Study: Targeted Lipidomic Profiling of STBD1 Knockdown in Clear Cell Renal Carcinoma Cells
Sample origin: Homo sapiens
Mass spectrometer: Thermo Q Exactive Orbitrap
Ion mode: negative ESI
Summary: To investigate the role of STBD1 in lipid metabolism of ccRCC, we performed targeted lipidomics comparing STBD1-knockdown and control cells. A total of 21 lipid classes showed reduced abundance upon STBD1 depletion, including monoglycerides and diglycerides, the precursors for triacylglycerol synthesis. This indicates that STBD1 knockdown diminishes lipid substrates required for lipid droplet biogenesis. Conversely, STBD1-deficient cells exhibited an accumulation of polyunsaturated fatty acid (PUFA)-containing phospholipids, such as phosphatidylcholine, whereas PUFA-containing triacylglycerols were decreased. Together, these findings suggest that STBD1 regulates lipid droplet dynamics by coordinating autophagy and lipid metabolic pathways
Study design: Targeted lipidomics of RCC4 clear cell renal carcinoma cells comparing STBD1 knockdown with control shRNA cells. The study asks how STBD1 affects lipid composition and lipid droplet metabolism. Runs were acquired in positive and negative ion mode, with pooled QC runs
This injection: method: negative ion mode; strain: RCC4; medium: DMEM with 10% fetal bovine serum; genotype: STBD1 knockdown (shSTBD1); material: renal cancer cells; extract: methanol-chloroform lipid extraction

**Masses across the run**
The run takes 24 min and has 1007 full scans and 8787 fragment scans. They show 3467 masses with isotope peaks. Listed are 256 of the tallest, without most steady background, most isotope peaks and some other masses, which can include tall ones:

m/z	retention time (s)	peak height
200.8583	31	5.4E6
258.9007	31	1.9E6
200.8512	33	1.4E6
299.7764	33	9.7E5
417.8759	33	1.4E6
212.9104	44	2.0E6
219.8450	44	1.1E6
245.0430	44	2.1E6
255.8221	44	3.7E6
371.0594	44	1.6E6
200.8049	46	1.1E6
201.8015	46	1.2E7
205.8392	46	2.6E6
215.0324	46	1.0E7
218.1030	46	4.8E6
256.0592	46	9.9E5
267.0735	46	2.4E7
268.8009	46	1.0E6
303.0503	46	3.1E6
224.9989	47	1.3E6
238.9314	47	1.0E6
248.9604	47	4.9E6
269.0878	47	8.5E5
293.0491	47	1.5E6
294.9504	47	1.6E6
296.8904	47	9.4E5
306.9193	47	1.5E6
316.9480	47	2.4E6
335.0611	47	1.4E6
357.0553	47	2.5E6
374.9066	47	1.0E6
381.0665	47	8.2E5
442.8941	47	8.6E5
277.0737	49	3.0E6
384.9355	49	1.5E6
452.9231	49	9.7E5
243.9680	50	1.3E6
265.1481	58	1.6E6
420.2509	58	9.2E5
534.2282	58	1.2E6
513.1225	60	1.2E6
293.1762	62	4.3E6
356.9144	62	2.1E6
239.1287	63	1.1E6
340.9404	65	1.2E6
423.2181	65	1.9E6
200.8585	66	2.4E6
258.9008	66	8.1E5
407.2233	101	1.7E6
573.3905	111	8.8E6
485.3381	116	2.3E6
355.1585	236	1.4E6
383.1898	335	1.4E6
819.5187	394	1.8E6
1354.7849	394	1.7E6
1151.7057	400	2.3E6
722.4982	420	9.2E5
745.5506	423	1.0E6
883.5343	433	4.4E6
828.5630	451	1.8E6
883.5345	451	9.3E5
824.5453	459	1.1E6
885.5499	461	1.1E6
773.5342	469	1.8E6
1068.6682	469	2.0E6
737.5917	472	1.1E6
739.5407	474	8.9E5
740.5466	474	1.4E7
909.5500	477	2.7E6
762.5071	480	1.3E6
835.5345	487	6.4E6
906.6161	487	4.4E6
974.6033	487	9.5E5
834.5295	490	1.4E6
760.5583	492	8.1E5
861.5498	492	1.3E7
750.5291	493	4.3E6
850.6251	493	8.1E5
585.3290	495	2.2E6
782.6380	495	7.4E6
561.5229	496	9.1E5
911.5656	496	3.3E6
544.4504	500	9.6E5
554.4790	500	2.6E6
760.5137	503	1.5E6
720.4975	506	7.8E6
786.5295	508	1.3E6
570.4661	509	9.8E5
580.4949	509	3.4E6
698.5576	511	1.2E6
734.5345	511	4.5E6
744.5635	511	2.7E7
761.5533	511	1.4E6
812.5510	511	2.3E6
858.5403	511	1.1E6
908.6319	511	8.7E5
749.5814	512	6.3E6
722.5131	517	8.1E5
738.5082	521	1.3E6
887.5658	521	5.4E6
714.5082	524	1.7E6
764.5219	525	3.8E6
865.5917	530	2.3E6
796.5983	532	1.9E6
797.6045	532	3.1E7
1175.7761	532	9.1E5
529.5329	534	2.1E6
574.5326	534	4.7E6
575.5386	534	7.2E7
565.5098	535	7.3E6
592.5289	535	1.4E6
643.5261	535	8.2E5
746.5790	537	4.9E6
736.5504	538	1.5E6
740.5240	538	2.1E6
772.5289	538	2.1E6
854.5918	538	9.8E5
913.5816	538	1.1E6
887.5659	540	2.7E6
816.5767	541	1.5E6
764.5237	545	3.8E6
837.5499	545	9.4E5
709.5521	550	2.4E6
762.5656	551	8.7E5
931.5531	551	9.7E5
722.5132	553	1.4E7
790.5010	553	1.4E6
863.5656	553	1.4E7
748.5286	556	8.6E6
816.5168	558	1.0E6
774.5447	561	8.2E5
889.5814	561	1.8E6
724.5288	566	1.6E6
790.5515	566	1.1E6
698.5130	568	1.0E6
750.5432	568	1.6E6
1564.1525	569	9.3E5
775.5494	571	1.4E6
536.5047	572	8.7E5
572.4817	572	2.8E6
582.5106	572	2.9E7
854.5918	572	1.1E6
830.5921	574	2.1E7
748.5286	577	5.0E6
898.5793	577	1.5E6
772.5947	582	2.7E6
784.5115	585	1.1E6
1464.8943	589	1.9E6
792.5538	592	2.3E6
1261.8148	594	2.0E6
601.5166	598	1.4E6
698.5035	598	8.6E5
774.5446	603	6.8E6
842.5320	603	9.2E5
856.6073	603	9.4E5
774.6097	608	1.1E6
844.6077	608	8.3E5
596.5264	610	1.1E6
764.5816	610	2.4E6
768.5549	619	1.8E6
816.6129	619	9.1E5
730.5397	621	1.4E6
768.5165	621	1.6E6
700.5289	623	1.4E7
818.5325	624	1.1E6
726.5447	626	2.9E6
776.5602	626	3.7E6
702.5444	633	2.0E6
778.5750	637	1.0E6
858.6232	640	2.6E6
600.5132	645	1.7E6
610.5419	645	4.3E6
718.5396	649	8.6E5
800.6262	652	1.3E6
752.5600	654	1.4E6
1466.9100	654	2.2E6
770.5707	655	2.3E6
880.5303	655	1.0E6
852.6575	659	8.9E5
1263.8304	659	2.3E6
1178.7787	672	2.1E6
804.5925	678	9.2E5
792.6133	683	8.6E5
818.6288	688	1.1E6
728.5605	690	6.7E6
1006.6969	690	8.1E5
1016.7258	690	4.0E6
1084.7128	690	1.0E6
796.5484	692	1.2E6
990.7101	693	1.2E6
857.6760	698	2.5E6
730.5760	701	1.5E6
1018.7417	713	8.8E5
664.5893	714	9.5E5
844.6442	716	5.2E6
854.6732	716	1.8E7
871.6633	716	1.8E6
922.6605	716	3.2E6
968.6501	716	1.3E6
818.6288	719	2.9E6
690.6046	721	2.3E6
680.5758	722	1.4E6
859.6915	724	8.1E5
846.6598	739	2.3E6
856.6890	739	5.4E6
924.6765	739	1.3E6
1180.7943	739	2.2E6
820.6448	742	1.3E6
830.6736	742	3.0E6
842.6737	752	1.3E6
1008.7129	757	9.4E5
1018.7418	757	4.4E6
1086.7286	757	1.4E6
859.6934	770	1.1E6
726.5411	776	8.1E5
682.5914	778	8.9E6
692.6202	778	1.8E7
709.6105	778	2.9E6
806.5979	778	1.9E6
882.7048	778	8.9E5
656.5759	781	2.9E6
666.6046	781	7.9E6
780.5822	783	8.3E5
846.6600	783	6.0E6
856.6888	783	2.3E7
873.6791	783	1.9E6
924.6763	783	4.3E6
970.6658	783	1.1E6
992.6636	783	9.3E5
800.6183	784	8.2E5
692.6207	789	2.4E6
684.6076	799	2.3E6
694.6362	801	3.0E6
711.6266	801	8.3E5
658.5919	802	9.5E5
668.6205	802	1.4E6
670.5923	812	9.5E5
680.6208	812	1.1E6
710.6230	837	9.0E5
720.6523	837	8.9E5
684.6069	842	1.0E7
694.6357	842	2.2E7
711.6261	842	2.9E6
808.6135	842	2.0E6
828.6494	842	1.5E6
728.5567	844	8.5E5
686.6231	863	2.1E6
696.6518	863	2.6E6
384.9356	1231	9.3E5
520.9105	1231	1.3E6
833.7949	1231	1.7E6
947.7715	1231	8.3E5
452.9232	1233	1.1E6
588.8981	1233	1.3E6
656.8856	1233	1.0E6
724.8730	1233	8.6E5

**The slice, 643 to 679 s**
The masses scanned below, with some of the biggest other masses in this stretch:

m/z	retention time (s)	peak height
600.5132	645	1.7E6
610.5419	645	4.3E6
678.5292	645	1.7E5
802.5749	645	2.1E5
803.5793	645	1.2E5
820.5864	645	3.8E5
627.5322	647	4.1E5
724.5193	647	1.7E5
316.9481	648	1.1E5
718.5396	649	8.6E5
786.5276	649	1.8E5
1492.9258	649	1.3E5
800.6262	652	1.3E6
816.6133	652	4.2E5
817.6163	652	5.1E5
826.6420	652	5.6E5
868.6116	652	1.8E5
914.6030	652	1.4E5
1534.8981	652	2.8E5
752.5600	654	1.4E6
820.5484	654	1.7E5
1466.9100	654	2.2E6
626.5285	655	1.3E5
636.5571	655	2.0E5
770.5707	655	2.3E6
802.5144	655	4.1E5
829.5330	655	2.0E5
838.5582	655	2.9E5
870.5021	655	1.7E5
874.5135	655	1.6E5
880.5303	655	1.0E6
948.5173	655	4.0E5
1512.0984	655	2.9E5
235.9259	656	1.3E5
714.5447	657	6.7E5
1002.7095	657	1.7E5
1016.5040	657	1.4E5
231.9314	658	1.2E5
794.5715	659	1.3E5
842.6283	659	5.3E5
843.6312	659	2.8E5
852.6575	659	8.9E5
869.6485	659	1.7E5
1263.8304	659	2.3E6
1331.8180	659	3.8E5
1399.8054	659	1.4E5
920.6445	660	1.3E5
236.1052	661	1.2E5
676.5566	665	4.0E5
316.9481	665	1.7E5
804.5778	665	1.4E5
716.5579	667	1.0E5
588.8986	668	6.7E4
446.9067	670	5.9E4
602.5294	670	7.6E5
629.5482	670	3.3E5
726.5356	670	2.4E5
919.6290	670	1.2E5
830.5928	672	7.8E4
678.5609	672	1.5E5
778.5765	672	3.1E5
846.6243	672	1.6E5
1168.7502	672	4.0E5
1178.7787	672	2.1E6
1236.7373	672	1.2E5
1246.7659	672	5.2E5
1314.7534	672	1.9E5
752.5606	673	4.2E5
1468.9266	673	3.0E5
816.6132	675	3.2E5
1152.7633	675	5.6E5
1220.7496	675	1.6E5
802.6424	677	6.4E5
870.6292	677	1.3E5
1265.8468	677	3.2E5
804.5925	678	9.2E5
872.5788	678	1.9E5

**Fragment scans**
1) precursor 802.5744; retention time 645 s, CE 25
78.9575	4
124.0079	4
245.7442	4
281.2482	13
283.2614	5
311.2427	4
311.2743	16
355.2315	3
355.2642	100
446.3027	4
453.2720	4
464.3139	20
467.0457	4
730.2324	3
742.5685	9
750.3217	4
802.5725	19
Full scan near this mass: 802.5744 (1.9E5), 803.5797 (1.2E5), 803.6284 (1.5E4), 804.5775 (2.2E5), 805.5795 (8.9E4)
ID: Tentatively the lipid PE O-42:7 (C47H82NO7P, [M-H]-).
Annotated peaks:
- 281.2482 = C18H33O2-
- 311.2743 = C23H35-
- 355.2642 = C24H35O2-
- 446.3027 = C23H45NO5P-
- 464.3139 = C23H47NO6P-
- 802.5725 = C47H81NO7P- precursor

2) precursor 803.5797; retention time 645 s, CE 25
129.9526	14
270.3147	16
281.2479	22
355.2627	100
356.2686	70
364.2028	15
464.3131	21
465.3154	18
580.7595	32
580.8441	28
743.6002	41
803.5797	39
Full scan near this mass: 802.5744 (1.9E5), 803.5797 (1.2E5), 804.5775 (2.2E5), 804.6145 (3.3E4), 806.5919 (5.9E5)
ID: Ion formula C47H81NO7P-; adduct and structure open. What was isolated is the M+1 isotope of that ion.

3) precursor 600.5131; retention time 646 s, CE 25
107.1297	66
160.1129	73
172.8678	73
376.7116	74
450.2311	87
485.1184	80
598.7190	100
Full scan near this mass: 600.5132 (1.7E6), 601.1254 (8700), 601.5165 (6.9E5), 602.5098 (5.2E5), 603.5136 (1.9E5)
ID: Ion formula probably C36H71ClNO3-. Another ion of the same compound would help confirm this. Much of the strong signal is not assigned to this ion.

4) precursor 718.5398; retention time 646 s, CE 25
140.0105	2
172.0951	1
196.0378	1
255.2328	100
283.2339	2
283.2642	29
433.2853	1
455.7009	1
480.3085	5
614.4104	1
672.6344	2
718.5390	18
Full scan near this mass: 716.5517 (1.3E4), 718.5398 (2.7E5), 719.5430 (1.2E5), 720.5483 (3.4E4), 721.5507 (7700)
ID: phosphatidylethanolamine; PE 16:0_18:0; C39H78NO8P; [M-H]-. Branching and the place of the chain on the backbone are not determined.
Annotated peaks:
- 255.2328 = C16H31O2-
- 283.2642 = C18H35O2-
- 480.3085 = C23H47NO7P-
- 718.5390 = C39H77NO8P- precursor

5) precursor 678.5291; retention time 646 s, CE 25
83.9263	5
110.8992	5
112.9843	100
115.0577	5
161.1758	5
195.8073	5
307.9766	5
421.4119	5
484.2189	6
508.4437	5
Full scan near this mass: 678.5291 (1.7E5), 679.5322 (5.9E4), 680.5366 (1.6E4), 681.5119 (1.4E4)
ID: Appears at about the same time as scan 3, and the two masses fit one molecule, C36H71NO3, as [M+Cl]- there and [M+CF3COO]- here. Going by this scan only: Ion formula C38H73NNaO7-; adduct and structure open. Another ion of the same compound would help confirm this.

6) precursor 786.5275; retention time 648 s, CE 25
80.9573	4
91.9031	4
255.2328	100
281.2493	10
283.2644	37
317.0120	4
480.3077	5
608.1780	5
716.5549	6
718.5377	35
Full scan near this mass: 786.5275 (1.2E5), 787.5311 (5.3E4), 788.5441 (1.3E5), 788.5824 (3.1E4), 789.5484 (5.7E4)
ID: Elutes with scan 4, and together they fit one molecule, C39H78NO8P, as [M-H]- there and [M-H+HCOONa]- here. Likely the lipid PE 34:0 (C39H78NO8P, [M-H+HCOONa]-). Another ion of the same compound would help confirm this.
Annotated peaks:
- 255.2328 = C16H31O2-
- 281.2493 = C18H33O2-
- 283.2644 = C18H35O2-
- 480.3077 = C21H48NNaO7P-

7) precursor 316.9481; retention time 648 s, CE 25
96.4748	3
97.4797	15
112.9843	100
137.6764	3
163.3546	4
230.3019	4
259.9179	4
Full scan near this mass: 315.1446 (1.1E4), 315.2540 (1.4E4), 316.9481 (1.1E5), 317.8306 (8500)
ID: Reads as inorganic or metal-containing ion. A better scan would help confirm this.

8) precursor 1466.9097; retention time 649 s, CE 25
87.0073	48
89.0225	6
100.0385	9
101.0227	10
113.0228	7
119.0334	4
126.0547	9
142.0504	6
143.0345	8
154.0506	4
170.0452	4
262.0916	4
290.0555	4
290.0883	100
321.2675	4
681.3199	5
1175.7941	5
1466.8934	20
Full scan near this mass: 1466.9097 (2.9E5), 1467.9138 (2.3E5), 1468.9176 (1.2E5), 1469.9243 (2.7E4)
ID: Tentatively GM2 d20:1/22:0, CCCCCCCCCCCCCCCC=CC(O)C(COC1OC(CO)C(OC2OC(CO)C(OC3OC(CO)C(O)C(O)C3NC(C)=O)C(OC3(C(=O)O)CC(O)C(NC(C)=O)C(C(O)C(O)CO)O3)C2O)C(O)C1O)NC(=O)CCCCCCCCCCCCCCCCCCCCC or a related isomer (C73H133N3O26, [M-H]-). Class: Sphingolipids.
Annotated peaks:
- 142.0504 = C6H8NO3-
- 143.0345 = C6H7O4-
- 154.0506 = C7H8NO3-
- 170.0452 = C7H8NO4-
- 290.0883 = C11H16NO8-
- 1466.8934 = C73H132N3O26- precursor

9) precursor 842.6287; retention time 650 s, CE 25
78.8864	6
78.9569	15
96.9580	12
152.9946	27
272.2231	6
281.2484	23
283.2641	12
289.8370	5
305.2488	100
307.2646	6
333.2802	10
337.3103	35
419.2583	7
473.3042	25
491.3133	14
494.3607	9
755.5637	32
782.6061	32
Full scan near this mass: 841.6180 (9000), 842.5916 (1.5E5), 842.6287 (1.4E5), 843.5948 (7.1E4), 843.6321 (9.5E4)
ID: Tentatively the lipid PC O-38:3 (C46H88NO7P, [M+HCOO]-). The spectrum may be mixed.
Annotated peaks:
- 272.2231 = C15H30NO3-
- 281.2484 = C18H33O2-
- 283.2641 = C18H35O2-
- 305.2488 = C20H33O2-
- 307.2646 = C20H35O2-
- 333.2802 = C22H37O2-
- 337.3103 = C22H41O2-
- 419.2583 = C28H35O3-
- 473.3042 = C25H46O6P-
- 491.3133 = C25H48O7P-
- 494.3607 = C25H53NO6P-
- 755.5637 = C46H78NO5P-•
- 782.6061 = C45H85NO7P- (C2H4O2 lost)

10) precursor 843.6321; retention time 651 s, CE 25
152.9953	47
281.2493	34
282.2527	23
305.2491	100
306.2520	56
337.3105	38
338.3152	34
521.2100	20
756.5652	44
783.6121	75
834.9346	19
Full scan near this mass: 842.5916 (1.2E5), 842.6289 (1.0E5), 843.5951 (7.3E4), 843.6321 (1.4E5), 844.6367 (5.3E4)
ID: Tentatively the lipid PC O-38:3 (C46H88NO7P, [M+HCOO]-). What was isolated is the M+1 isotope of that ion.

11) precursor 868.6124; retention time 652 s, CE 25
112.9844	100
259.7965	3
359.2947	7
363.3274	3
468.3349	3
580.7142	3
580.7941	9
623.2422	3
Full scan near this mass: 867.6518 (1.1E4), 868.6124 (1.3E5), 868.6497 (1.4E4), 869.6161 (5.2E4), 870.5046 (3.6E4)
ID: Ion formula C46H87NNaO12-; adduct and structure open. Another ion of the same compound would help confirm this.

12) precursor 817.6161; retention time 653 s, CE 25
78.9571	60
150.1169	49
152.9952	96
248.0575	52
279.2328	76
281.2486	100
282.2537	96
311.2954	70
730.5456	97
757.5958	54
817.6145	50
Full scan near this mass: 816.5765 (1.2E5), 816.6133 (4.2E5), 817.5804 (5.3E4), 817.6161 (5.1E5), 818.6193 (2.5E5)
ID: Likely the lipid PC O-36:2 (C44H86NO7P, [M+HCOO]-). What was isolated is the M+1 isotope of that ion.

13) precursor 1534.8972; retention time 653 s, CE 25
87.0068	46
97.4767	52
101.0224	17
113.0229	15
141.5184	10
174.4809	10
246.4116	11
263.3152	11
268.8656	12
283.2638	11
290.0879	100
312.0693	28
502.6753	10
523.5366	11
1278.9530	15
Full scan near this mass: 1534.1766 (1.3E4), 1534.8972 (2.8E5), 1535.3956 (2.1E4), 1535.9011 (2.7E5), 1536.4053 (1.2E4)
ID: Elutes with scan 8, and together they fit one molecule, C73H133N3O26, as [M-H]- there and [M-H+HCOONa]- here. Tentatively GM2 d20:1/22:0, CCCCCCCCCCCCCCCC=CC(O)C(COC1OC(CO)C(OC2OC(CO)C(OC3OC(CO)C(O)C(O)C3NC(C)=O)C(OC3(C(=O)O)CC(O)C(NC(C)=O)C(C(O)C(O)CO)O3)C2O)C(O)C1O)NC(=O)CCCCCCCCCCCCCCCCCCCCC or a related isomer (C73H133N3O26, [M-H+HCOONa]-). Another ion of the same compound would help confirm this.
Annotated peaks:
- 87.0068 = CH4NaO3-
- 101.0224 = C2H6NaO3-
- 283.2638 = C18H35O2-
- 290.0879 = C11H16NO8-

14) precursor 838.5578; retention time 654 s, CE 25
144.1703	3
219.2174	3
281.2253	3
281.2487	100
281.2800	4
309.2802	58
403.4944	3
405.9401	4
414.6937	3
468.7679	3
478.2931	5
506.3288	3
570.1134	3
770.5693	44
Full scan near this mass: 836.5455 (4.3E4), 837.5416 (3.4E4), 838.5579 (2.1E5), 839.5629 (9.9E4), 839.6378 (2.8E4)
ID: Likely the lipid PE 38:2 (C43H82NO8P, [M-H+HCOONa]-). Another ion of the same compound would help confirm this.
Annotated peaks:
- 281.2487 = C18H33O2-
- 309.2802 = C20H37O2-
- 478.2931 = C23H45NO7P-

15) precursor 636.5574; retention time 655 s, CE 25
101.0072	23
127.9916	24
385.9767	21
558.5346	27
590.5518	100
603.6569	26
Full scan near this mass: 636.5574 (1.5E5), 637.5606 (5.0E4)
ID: Ion formula probably C39H74NO5-.

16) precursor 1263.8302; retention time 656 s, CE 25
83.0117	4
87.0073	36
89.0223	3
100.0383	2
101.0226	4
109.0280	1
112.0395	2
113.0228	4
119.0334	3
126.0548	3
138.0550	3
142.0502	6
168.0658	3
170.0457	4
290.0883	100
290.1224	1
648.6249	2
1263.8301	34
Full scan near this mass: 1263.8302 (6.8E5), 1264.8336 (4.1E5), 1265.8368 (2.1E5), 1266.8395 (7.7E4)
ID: C65H119N2O21-; most likely C65H120N2O21 as [M-H]-. No structure assigned.
Ranked candidates for C65H120N2O21 [M-H]-:
- GM3 d18:1/24:0, CCCCCCCCCCCCCC=CC(O)C(COC1OC(CO)C(OC2OC(CO)C(O)C(OC3(C(=O)O)CC(O)C(NC(C)=O)C(C(O)C(O)CO)O3)C2O)C(O)C1O)NC(=O)CCCCCCCCCCCCCCCCCCCCCCC: 0.28
- GM3 d20:1/22:0, CCCCCCCCCCCCCCCC=CC(O)C(COC1OC(CO)C(OC2OC(CO)C(O)C(OC3(C(=O)O)CC(O)C(NC(C)=O)C(C(O)C(O)CO)O3)C2O)C(O)C1O)NC(=O)CCCCCCCCCCCCCCCCCCCCC: 0.10
- other: 0.62
Annotated peaks:
- 142.0502 = C6H8NO3-
- 290.0883 = C11H16NO8-
- 1263.8301 = C65H119N2O21- precursor

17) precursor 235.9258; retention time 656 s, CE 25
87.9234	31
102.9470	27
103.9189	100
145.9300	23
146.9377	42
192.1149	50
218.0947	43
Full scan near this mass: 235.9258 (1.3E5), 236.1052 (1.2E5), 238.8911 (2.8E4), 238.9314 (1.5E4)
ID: Reads as inorganic or metal-containing ion.

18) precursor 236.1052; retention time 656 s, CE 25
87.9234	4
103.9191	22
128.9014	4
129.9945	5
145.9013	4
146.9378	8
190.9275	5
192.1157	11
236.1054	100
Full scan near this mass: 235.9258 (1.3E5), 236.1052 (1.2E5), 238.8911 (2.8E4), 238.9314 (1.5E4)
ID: Reads as inorganic or metal-containing ion. The spectrum may be mixed.

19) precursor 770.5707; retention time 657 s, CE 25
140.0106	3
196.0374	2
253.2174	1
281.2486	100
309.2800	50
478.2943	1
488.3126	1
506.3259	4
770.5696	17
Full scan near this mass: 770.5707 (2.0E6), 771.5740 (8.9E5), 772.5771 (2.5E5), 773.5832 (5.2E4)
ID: Appears at about the same time as scan 14, and the two masses fit one molecule, C43H82NO8P, as [M-H+HCOONa]- there and [M-H]- here. Fragments are those of a phosphatidylethanolamine. Mass fits PE 18:1_20:1, C43H82NO8P, as [M-H]-.
Annotated peaks:
- 281.2486 = C18H33O2-
- 309.2800 = C20H37O2-
- 770.5696 = C43H81NO8P- precursor

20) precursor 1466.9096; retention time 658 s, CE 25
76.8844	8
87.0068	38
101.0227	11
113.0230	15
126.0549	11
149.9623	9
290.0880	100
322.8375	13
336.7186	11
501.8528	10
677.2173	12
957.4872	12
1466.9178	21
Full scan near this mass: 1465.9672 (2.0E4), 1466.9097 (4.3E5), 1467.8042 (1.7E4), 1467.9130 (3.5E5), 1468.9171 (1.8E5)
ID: Tentatively GM2 d20:1/22:0, CCCCCCCCCCCCCCCC=CC(O)C(COC1OC(CO)C(OC2OC(CO)C(OC3OC(CO)C(O)C(O)C3NC(C)=O)C(OC3(C(=O)O)CC(O)C(NC(C)=O)C(C(O)C(O)CO)O3)C2O)C(O)C1O)NC(=O)CCCCCCCCCCCCCCCCCCCCC or a related isomer (C73H133N3O26, [M-H]-).
Annotated peaks:
- 113.0230 = C3H3N3O2-•
- 290.0880 = C11H16NO8-
- 957.4872 = C39H77N2O24-
- 1466.9178 = C73H132N3O26- precursor

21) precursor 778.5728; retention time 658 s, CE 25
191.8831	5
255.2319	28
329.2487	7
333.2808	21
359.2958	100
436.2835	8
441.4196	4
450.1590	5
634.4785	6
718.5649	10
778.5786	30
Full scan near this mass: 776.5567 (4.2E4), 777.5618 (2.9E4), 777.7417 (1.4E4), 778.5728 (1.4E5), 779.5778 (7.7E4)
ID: C45H81NO7P-; most likely C45H82NO7P as [M-H]-. No structure assigned. A better scan would help confirm this.
Annotated peaks:
- 255.2319 = C16H31O2-
- 329.2487 = C22H33O2-
- 359.2958 = C24H39O2-
- 436.2835 = C21H43NO6P-
- 778.5786 = C45H81NO7P- precursor

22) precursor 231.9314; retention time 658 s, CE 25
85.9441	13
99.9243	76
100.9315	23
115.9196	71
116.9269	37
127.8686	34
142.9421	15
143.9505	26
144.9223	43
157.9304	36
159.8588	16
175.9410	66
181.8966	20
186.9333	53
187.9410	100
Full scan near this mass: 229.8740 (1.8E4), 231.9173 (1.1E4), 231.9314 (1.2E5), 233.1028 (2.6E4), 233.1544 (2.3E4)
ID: Reads as inorganic or metal-containing ion.

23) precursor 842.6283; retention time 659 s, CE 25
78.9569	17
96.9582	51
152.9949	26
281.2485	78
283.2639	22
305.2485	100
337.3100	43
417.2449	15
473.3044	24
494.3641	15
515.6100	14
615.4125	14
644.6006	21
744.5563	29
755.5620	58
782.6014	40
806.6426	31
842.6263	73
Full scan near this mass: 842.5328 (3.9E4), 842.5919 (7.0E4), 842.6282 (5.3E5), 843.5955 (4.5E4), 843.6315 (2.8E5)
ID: Tentatively the lipid PC O-38:3 (C46H88NO7P, [M+HCOO]-).

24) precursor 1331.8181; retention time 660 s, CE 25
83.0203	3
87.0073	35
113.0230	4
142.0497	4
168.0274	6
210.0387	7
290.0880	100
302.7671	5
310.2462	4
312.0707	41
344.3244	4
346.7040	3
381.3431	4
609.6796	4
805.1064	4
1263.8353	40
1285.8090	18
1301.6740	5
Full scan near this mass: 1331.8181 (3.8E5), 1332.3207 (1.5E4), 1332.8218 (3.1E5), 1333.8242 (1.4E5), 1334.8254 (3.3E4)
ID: Comes out with scan 16, and together they fit one molecule, C65H120N2O21, as [M-H]- there and [M-H+HCOONa]- here. Tentatively GM3 d20:0/22:1, CCCCCCCCC=CCCCCCCCCCCCC(=O)NC(COC1OC(CO)C(OC2OC(CO)C(O)C(OC3(C(=O)O)CC(O)C(NC(C)=O)C(C(O)C(O)CO)O3)C2O)C(O)C1O)C(O)CCCCCCCCCCCCCCCCC or a related isomer (C65H120N2O21, [M-H+HCOONa]-). Another ion of the same compound would help confirm this.
Annotated peaks:
- 87.0073 = CH4NaO3-
- 168.0274 = C5H7NNaO4-
- 210.0387 = C7H9NNaO5-
- 290.0880 = C11H16NO8-
- 312.0707 = C11H15NNaO8-
- 1285.8090 = C65H118N2NaO21- (CH2O2 lost)

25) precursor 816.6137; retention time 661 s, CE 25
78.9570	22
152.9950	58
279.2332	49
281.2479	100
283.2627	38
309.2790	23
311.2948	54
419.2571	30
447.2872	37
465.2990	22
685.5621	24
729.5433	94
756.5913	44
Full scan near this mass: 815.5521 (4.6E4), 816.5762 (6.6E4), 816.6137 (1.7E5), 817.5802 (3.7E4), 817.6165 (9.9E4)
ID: Tentatively the lipid PC O-36:2 (C44H86NO7P, [M+HCOO]-).
Annotated peaks:
- 152.9950 = C3H6O5P-
- 279.2332 = C18H31O2-
- 281.2479 = C18H33O2-
- 309.2790 = C20H37O2-
- 311.2948 = C20H39O2-
- 419.2571 = C21H40O6P-
- 447.2872 = C23H44O6P-
- 465.2990 = C23H46O7P-
- 729.5433 = C41H78O8P- (C4H9NO lost)
- 756.5913 = C43H83NO7P- (C2H4O2 lost)

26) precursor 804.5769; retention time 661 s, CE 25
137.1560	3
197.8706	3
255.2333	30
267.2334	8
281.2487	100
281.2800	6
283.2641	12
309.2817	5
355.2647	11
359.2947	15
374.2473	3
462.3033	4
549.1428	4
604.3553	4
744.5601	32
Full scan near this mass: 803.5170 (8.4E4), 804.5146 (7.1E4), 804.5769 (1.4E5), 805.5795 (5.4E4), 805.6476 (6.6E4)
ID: Likely the lipid PC 34:1 (C42H82NO8P, [M+HCOO]-).
Annotated peaks:
- 255.2333 = C16H31O2-
- 267.2334 = C17H31O2-
- 281.2487 = C18H33O2-
- 283.2641 = C18H35O2-
- 355.2647 = C24H35O2-
- 359.2947 = C24H39O2-

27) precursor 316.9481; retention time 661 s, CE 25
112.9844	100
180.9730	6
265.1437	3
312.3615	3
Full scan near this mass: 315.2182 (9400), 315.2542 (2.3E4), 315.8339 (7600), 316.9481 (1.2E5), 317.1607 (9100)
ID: Reads as inorganic or metal-containing ion.

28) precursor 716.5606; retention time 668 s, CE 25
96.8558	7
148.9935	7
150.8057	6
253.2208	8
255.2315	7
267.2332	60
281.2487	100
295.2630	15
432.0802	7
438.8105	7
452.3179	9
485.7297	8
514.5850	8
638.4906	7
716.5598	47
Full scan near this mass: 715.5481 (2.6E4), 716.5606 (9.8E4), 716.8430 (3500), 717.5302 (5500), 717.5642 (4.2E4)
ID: C40H79NO7P-; most likely C40H80NO7P as [M-H]-. No structure assigned. A better scan would help confirm this.
Annotated peaks:
- 267.2332 = C17H31O2-
- 281.2487 = C18H33O2-
- 638.4906 = C37H69NO5P-
- 716.5598 = C40H79NO7P- precursor

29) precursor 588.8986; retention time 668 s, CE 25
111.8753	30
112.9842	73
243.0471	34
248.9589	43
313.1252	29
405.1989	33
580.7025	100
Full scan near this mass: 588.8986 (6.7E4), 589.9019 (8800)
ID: Reads as inorganic or metal-containing ion.

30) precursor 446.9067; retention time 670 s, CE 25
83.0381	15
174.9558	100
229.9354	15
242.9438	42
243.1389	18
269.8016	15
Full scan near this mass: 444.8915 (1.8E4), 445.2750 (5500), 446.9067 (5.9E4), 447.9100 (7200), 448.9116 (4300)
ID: Reads as inorganic or metal-containing ion.

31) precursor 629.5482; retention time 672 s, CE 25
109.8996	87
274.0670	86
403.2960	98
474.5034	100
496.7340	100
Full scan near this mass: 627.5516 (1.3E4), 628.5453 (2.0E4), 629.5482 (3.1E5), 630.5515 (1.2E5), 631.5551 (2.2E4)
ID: Reads as inorganic or metal-containing ion.

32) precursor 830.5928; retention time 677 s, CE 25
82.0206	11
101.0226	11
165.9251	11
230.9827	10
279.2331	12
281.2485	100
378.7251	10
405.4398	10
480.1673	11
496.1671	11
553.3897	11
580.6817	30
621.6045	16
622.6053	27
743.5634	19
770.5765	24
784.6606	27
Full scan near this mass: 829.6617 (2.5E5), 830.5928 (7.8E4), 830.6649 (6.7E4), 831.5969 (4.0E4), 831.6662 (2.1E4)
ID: Likely the lipid PC 36:2 (C44H84NO8P, [M+HCOO]-).
Annotated peaks:
- 279.2331 = C18H31O2-
- 281.2485 = C18H33O2-
- 553.3897 = C31H56NO5P-•

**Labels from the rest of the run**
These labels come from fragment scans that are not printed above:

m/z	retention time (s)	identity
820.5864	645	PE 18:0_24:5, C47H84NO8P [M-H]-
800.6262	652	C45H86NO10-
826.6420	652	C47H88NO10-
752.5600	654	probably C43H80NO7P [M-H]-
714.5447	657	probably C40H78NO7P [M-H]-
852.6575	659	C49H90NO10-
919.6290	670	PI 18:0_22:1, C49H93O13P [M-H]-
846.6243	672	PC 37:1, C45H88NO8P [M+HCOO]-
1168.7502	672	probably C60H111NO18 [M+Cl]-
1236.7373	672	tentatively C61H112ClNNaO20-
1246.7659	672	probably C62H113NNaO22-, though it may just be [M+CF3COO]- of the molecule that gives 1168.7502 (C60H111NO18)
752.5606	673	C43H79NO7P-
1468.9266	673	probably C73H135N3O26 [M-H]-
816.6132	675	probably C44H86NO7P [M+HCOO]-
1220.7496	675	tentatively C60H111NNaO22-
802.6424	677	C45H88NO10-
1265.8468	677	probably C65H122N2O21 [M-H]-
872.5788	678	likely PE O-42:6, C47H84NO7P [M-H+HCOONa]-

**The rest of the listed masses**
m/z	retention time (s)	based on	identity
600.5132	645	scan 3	tentatively C36H71ClNO3- (the spectrum may be mixed), which with 610.5419 and 627.5322 fits [M+Cl]- of C36H71NO3
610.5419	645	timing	probably [M+HCOO]- of the molecule that gives 600.5132 (tentatively C36H71NO3)
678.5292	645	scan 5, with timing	probably C38H73NNaO7-, though it may just be [M+CF3COO]- of the molecule that gives 600.5132 (tentatively C36H71NO3)
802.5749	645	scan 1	tentatively PE O-42:7, C47H82NO7P [M-H]-
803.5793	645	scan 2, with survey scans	probably an isotope peak of 802.5749
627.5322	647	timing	probably [M+NO3]- of the molecule that gives 600.5132 (tentatively C36H71NO3)
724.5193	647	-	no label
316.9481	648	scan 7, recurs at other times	probably an inorganic or metal-containing ion (perhaps background, or a peak's tail)
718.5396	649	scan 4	PE 16:0_18:0, C39H78NO8P [M-H]-
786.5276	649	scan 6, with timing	probably [M-H+HCOONa]- of the molecule that gives 718.5396 (PE 16:0_18:0)
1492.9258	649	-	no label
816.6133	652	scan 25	tentatively PC O-36:2, C44H86NO7P [M+HCOO]-
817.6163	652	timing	probably [M+NO3]- of the molecule that gives 800.6262 (C44H85NO8)
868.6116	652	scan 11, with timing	probably [M+HCOO+HCOONa]- of the molecule that gives 800.6262 (C44H85NO8)
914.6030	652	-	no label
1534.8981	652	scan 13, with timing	probably [M-H+HCOONa]- of the molecule that gives 1466.9100 (tentatively GM2 d20:1/22:0 or an isomer)
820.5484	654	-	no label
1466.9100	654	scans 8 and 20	tentatively GM2 d20:1/22:0 or an isomer, C73H133N3O26 [M-H]-
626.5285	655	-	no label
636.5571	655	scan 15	tentatively C39H74NO5-
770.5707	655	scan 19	PE 18:1_20:1, C43H82NO8P [M-H]-
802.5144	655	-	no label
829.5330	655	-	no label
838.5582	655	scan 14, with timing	probably [M-H+HCOONa]- of the molecule that gives 770.5707 (PE 18:1_20:1)
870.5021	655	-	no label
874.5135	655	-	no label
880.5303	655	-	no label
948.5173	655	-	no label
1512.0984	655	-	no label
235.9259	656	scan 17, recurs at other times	probably an inorganic or metal-containing ion (perhaps background, or a peak's tail)
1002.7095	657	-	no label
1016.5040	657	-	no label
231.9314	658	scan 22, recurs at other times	probably an inorganic or metal-containing ion (perhaps background, or a peak's tail)
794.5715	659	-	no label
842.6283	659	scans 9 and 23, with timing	tentatively PC O-38:3, C46H88NO7P [M+HCOO]- (the spectrum may be mixed), though it may just be [M+Cl]- of the molecule that gives 852.6575 (C48H89NO8)
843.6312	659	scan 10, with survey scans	probably an isotope peak of 842.6283
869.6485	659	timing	probably [M+NO3]- of the molecule that gives 852.6575 (C48H89NO8)
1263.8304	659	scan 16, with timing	probably [M-H]- of the molecule that gives 1331.8180 (tentatively GM3 d20:0/22:1 or an isomer)
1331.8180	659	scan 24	tentatively GM3 d20:0/22:1 or an isomer, C65H120N2O21 [M-H+HCOONa]-
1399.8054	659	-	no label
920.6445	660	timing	probably [M+HCOO+HCOONa]- of the molecule that gives 852.6575 (C48H89NO8)
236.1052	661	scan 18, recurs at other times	probably an inorganic or metal-containing ion (perhaps background, or a peak's tail)
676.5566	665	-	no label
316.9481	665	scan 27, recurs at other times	probably an inorganic or metal-containing ion (perhaps background, or a peak's tail)
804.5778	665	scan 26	likely PC 34:1, C42H82NO8P [M+HCOO]-
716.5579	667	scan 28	probably C40H80NO7P [M-H]-
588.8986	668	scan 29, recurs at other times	probably an inorganic or metal-containing ion (perhaps background, or a peak's tail)
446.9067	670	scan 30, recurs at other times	probably an inorganic or metal-containing ion (perhaps background, or a peak's tail)
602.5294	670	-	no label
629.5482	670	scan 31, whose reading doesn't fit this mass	no label
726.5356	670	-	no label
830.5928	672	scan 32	likely PC 36:2, C44H84NO8P [M+HCOO]-
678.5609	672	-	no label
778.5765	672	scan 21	probably C45H82NO7P [M-H]-
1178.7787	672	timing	probably [M+HCOO]- of the molecule that gives 1168.7502 (C60H111NO18)
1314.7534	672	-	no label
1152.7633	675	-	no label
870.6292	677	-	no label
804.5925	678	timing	probably [M-H]- of the molecule that gives 872.5788 (likely PE O-42:6)

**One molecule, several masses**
- At 645 s, 3 masses probably come from one molecule, C36H71NO3: 600.5132 [M+Cl]-, 610.5419 [M+HCOO]- and 627.5322 [M+NO3]-.
- At 649 s, 2 masses probably come from one molecule, PE 16:0_18:0 (C39H78NO8P): 718.5396 [M-H]- and 786.5276 [M-H+HCOONa]-.
- At 652 s, 3 masses probably come from one molecule, C44H85NO8: 800.6262 [M+HCOO]-, 817.6163 [M+NO3]- and 868.6116 [M+HCOO+HCOONa]-.
- At 654 s, 2 masses probably come from one molecule, tentatively GM2 d20:1/22:0 or an isomer (C73H133N3O26): 1466.9100 [M-H]- and 1534.8981 [M-H+HCOONa]-.
- At 655 s, 2 masses probably come from one molecule, PE 18:1_20:1 (C43H82NO8P): 770.5707 [M-H]- and 838.5582 [M-H+HCOONa]-.
- At 659 s, 2 masses probably come from one molecule, tentatively GM3 d20:0/22:1 or an isomer (C65H120N2O21): 1331.8180 [M-H+HCOONa]- and 1263.8304 [M-H]-.
- At 659 s, 3 masses probably come from one molecule, C48H89NO8: 852.6575 [M+HCOO]-, 869.6485 [M+NO3]- and 920.6445 [M+HCOO+HCOONa]-.
- At 672 s, 2 masses probably come from one molecule, C60H111NO18: 1168.7502 [M+Cl]- and 1178.7787 [M+HCOO]-.
- At 678 s, 2 masses probably come from one molecule, likely PE O-42:6 (C47H84NO7P): 872.5788 [M-H+HCOONa]- and 804.5925 [M-H]-.